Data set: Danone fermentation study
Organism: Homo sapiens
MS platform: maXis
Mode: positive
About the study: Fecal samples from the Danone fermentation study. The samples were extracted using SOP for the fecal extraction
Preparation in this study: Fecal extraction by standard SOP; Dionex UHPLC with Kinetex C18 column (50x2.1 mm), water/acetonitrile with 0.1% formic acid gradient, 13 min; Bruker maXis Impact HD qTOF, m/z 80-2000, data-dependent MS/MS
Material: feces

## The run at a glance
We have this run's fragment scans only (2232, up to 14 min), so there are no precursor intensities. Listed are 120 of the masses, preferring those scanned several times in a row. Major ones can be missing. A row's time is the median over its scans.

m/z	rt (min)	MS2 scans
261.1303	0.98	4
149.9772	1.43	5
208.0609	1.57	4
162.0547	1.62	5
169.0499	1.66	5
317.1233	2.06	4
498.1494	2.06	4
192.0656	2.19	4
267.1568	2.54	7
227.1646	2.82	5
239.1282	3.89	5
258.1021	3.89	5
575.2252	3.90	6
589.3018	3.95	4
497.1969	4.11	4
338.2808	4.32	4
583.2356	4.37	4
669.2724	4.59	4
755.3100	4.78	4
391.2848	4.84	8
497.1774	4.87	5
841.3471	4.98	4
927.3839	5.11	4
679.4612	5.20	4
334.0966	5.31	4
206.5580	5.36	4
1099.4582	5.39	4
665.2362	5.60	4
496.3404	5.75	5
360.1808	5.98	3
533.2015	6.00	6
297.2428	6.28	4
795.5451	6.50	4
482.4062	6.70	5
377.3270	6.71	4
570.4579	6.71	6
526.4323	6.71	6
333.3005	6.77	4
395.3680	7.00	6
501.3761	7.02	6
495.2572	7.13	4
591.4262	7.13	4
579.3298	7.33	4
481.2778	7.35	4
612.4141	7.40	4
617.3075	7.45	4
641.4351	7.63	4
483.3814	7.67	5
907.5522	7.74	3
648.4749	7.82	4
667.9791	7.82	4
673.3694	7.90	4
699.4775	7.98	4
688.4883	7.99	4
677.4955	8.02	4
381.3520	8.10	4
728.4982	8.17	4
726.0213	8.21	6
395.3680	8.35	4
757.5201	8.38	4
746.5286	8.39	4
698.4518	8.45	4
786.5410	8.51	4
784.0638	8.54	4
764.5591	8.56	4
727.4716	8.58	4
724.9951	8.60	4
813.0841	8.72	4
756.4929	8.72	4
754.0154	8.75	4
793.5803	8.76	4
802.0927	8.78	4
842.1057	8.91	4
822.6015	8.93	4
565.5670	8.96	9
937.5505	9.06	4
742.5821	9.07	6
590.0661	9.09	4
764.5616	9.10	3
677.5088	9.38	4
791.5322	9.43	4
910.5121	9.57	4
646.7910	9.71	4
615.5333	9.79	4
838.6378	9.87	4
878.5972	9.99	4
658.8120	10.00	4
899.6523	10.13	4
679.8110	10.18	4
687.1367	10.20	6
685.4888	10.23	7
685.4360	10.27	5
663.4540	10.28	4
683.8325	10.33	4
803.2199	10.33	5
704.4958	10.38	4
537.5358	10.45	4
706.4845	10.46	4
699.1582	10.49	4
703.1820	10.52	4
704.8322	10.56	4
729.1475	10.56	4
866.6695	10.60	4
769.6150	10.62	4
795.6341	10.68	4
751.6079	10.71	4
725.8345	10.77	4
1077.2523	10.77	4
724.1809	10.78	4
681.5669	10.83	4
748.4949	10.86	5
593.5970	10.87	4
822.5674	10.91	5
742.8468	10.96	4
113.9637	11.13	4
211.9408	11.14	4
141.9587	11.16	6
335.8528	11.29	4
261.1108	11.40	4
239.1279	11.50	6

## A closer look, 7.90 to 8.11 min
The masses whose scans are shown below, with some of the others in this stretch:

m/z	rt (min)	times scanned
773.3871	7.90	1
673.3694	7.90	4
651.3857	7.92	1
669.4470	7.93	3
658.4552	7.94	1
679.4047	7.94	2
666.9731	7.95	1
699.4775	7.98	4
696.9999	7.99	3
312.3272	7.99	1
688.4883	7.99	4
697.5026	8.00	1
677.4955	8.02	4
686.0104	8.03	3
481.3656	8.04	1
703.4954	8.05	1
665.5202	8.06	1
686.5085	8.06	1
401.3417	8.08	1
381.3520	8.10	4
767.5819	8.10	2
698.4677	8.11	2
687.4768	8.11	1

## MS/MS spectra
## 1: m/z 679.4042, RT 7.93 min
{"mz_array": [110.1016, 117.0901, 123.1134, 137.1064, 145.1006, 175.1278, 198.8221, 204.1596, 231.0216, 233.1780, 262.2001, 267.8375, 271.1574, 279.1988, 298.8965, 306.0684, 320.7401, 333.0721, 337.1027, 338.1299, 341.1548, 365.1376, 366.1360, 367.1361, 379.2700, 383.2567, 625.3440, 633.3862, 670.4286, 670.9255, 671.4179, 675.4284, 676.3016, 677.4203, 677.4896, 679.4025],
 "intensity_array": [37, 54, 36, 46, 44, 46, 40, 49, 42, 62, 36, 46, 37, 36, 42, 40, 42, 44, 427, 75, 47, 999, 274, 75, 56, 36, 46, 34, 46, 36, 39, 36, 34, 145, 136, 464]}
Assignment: Ion formula probably C37H59O11+. A better scan would help confirm this. Estimated probability 0.78.
Assigned peaks: 117.0901 = C6H13O2+ | 145.1006 = C11H13+ | 341.1548 = C24H21O2+ | 365.1376 = C22H21O5+ | 379.2700 = C19H39O7+ | 679.4025 = precursor

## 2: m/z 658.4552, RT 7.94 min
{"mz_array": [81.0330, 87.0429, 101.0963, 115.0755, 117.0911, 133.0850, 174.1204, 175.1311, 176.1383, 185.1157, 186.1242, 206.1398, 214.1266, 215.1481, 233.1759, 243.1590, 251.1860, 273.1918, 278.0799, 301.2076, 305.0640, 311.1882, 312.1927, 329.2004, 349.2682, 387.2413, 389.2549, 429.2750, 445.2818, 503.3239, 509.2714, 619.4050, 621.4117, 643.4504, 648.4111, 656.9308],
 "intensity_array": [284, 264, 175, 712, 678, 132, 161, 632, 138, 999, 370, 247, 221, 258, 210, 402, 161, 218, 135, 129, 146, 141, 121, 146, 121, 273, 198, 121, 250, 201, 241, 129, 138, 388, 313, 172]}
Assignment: Small ions: 117.0911 C6H13O2+, 115.0755 C6H11O2+, 101.0963 C6H13O+.

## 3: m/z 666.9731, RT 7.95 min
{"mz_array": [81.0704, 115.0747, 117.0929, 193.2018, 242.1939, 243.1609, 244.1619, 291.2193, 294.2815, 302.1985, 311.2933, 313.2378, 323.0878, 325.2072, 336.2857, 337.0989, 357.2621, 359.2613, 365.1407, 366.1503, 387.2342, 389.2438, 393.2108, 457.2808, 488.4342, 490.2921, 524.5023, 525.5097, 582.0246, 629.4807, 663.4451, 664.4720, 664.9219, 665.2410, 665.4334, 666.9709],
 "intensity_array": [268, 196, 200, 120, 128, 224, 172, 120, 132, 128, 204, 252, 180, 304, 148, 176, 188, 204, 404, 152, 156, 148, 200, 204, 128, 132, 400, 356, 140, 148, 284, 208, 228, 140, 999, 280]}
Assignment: Small ions: 81.0704 C6H9+.

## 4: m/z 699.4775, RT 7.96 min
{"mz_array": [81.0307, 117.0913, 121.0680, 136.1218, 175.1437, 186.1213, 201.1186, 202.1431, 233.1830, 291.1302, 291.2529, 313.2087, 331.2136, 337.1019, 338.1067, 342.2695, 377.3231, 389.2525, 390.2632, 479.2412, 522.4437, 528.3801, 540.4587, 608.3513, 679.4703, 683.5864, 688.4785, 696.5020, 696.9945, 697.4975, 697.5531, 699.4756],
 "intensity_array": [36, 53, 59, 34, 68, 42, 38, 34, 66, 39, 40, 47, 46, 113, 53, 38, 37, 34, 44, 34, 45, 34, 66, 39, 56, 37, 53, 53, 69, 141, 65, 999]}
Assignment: Precursor loses HF to 679.4703. Small ions: 117.0913 C6H13O2+.

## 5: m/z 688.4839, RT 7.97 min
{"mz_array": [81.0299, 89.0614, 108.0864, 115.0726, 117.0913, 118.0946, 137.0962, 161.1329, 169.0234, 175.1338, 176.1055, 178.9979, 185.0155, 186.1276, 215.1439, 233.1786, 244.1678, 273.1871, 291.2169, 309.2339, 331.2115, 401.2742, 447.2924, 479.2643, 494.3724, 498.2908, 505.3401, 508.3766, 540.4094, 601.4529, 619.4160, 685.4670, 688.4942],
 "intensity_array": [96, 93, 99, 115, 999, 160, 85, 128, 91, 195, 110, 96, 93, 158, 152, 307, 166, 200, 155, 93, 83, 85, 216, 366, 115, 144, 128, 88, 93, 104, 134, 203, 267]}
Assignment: Small ions: 161.1329 C12H17+, 137.0962 C9H13O+, 117.0913 C6H13O2+.

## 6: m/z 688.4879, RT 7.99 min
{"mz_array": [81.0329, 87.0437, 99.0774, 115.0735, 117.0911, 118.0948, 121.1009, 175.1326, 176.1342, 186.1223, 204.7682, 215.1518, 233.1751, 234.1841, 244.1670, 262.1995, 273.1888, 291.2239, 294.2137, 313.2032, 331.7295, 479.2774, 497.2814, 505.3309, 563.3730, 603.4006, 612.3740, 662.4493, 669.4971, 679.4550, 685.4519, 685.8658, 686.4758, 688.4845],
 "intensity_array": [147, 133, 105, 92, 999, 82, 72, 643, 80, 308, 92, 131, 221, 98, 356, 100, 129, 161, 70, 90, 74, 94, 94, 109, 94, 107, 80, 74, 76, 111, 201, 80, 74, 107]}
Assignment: Small ions: 121.1009 C9H13+, 117.0911 C6H13O2+, 87.0437 C4H7O2+.

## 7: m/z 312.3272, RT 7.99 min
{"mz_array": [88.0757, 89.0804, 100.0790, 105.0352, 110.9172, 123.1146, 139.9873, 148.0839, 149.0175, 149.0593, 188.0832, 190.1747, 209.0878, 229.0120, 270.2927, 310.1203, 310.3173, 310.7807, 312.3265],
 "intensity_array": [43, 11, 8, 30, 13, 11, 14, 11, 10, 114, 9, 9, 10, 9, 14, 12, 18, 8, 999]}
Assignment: Composition C20H42NO+; not identified further. A better scan would help confirm this.

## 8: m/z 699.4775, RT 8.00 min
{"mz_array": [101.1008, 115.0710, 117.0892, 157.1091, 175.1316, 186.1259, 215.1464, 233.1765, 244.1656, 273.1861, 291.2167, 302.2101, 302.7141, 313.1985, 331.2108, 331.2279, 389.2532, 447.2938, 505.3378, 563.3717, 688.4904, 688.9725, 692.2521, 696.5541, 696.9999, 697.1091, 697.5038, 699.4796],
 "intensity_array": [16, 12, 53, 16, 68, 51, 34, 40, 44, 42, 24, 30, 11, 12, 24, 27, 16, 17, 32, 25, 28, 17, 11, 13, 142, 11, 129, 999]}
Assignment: Ion formula probably C40H68NaO8+. Another ion of the same compound would help confirm this.

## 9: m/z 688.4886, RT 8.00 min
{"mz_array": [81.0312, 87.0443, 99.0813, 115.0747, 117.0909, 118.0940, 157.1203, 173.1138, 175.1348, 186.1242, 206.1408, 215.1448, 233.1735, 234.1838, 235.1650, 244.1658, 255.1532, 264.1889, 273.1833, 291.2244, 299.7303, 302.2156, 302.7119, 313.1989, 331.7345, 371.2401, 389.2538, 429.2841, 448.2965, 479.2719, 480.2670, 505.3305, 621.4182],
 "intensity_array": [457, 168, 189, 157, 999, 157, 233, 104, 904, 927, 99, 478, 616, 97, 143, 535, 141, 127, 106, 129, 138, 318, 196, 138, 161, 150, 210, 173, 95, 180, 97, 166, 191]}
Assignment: Small ions: 117.0909 C6H13O2+, 87.0443 C4H7O2+.

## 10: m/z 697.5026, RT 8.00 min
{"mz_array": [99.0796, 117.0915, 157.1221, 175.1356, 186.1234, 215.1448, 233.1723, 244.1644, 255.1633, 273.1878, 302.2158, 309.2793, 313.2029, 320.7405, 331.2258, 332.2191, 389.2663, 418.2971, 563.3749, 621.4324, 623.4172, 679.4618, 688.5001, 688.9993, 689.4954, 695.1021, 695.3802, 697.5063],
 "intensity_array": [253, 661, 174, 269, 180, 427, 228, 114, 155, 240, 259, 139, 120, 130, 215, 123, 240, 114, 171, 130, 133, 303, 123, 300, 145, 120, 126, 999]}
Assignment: Small ions: 157.1221 C9H17O2+, 117.0915 C6H13O2+.

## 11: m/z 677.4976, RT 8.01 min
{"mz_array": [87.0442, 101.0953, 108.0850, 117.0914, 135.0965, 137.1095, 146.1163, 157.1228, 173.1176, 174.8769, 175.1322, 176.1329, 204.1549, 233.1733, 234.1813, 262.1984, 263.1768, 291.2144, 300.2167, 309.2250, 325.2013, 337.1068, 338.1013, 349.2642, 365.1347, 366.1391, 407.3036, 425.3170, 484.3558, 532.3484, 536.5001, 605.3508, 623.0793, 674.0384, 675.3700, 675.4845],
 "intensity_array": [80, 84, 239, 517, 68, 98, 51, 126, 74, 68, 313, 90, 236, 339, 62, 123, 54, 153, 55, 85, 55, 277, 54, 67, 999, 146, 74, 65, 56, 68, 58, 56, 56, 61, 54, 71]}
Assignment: Ion formula probably C40H69O8+. A better scan would help confirm this.

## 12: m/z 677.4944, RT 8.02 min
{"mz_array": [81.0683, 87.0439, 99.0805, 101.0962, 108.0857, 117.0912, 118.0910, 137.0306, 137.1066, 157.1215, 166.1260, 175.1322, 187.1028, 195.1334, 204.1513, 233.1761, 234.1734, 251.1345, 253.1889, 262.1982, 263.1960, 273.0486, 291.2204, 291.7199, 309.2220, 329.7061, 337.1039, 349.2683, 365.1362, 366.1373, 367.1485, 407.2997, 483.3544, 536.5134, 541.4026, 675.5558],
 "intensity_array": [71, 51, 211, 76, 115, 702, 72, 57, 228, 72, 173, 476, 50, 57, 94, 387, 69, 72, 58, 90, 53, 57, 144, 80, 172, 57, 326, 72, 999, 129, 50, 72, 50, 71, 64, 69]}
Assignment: Small ions: 117.0912 C6H13O2+, 101.0962 C6H13O+, 99.0805 C6H11O+, 87.0439 C4H7O2+.

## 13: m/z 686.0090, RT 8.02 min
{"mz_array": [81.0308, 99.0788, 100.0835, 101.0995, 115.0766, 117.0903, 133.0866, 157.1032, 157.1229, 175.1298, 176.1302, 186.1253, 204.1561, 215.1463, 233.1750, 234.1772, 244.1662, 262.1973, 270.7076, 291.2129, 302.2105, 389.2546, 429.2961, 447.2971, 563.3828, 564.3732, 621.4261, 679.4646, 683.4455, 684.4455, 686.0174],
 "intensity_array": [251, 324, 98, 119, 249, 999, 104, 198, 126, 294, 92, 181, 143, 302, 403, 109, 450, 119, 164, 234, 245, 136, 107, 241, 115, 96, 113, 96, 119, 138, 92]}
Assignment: Small ions: 157.1229 C9H17O2+, 133.0866 C6H13O3+.

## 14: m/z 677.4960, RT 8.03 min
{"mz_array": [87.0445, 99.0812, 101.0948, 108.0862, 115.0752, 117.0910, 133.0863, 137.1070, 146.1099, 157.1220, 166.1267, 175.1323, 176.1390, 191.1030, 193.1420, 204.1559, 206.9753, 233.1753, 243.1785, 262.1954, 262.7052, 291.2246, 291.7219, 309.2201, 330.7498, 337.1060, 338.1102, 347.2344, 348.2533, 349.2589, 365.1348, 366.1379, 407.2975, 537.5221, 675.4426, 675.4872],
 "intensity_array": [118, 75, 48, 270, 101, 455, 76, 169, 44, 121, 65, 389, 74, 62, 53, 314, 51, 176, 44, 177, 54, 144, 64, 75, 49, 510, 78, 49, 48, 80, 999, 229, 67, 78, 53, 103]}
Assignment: Ion formula probably C40H69O8+. A better scan would help confirm this.

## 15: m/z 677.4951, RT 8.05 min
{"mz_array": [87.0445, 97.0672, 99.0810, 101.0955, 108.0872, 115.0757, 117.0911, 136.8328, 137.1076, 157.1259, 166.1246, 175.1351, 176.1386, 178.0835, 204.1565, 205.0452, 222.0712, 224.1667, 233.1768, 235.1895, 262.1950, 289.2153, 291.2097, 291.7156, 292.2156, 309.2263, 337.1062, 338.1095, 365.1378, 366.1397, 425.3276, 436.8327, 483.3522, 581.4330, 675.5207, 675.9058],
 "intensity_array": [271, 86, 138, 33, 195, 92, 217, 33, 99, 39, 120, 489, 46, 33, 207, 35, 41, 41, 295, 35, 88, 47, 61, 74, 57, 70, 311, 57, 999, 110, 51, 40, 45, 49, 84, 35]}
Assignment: Small ions: 137.1076 C8H13N2+, 117.0911 C6H13O2+, 115.0757 C6H11O2+, 99.0810 C6H11O+, 87.0445 C4H7O2+.

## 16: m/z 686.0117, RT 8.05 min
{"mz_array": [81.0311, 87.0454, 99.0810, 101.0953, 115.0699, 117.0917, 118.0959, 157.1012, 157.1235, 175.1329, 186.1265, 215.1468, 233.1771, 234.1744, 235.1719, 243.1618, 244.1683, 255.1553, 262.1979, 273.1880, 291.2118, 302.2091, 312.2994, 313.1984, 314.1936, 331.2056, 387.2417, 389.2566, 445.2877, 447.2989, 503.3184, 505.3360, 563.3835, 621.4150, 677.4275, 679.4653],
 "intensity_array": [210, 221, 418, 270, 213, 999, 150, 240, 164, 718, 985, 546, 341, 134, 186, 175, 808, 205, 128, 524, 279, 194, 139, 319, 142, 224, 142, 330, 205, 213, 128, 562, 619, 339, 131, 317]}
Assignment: Small ions: 157.1012 C12H13+, 117.0917 C6H13O2+, 99.0810 C6H11O+.

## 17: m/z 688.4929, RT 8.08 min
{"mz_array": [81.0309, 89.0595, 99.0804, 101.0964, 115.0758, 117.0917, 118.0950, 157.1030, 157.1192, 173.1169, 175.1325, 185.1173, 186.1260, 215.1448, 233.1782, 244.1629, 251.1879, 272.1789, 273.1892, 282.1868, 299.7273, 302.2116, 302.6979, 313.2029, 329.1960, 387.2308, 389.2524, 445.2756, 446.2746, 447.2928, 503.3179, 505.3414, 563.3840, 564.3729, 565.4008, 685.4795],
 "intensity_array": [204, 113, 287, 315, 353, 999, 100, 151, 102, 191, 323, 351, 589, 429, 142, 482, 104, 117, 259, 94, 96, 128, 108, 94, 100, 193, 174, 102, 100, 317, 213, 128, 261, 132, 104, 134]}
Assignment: Small ions: 117.0917 C6H13O2+, 115.0758 C6H11O2+, 101.0964 C6H13O+, 99.0804 C6H11O+, 89.0595 C4H9O2+.

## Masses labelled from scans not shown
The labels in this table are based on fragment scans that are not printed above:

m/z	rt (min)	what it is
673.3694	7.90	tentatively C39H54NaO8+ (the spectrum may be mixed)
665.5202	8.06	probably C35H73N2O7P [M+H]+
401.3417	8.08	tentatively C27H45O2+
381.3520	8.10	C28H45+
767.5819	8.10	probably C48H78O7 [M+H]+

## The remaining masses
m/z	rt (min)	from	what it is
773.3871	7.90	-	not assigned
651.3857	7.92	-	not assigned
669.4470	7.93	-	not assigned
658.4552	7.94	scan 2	not assigned
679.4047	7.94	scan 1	tentatively C37H59O11+
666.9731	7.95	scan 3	not assigned
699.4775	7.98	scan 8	tentatively C40H68NaO8+
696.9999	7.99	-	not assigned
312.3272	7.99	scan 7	probably C20H42NO+
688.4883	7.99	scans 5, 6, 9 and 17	not assigned
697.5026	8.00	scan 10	not assigned
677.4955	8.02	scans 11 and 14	tentatively C40H69O8+
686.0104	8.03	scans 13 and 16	not assigned
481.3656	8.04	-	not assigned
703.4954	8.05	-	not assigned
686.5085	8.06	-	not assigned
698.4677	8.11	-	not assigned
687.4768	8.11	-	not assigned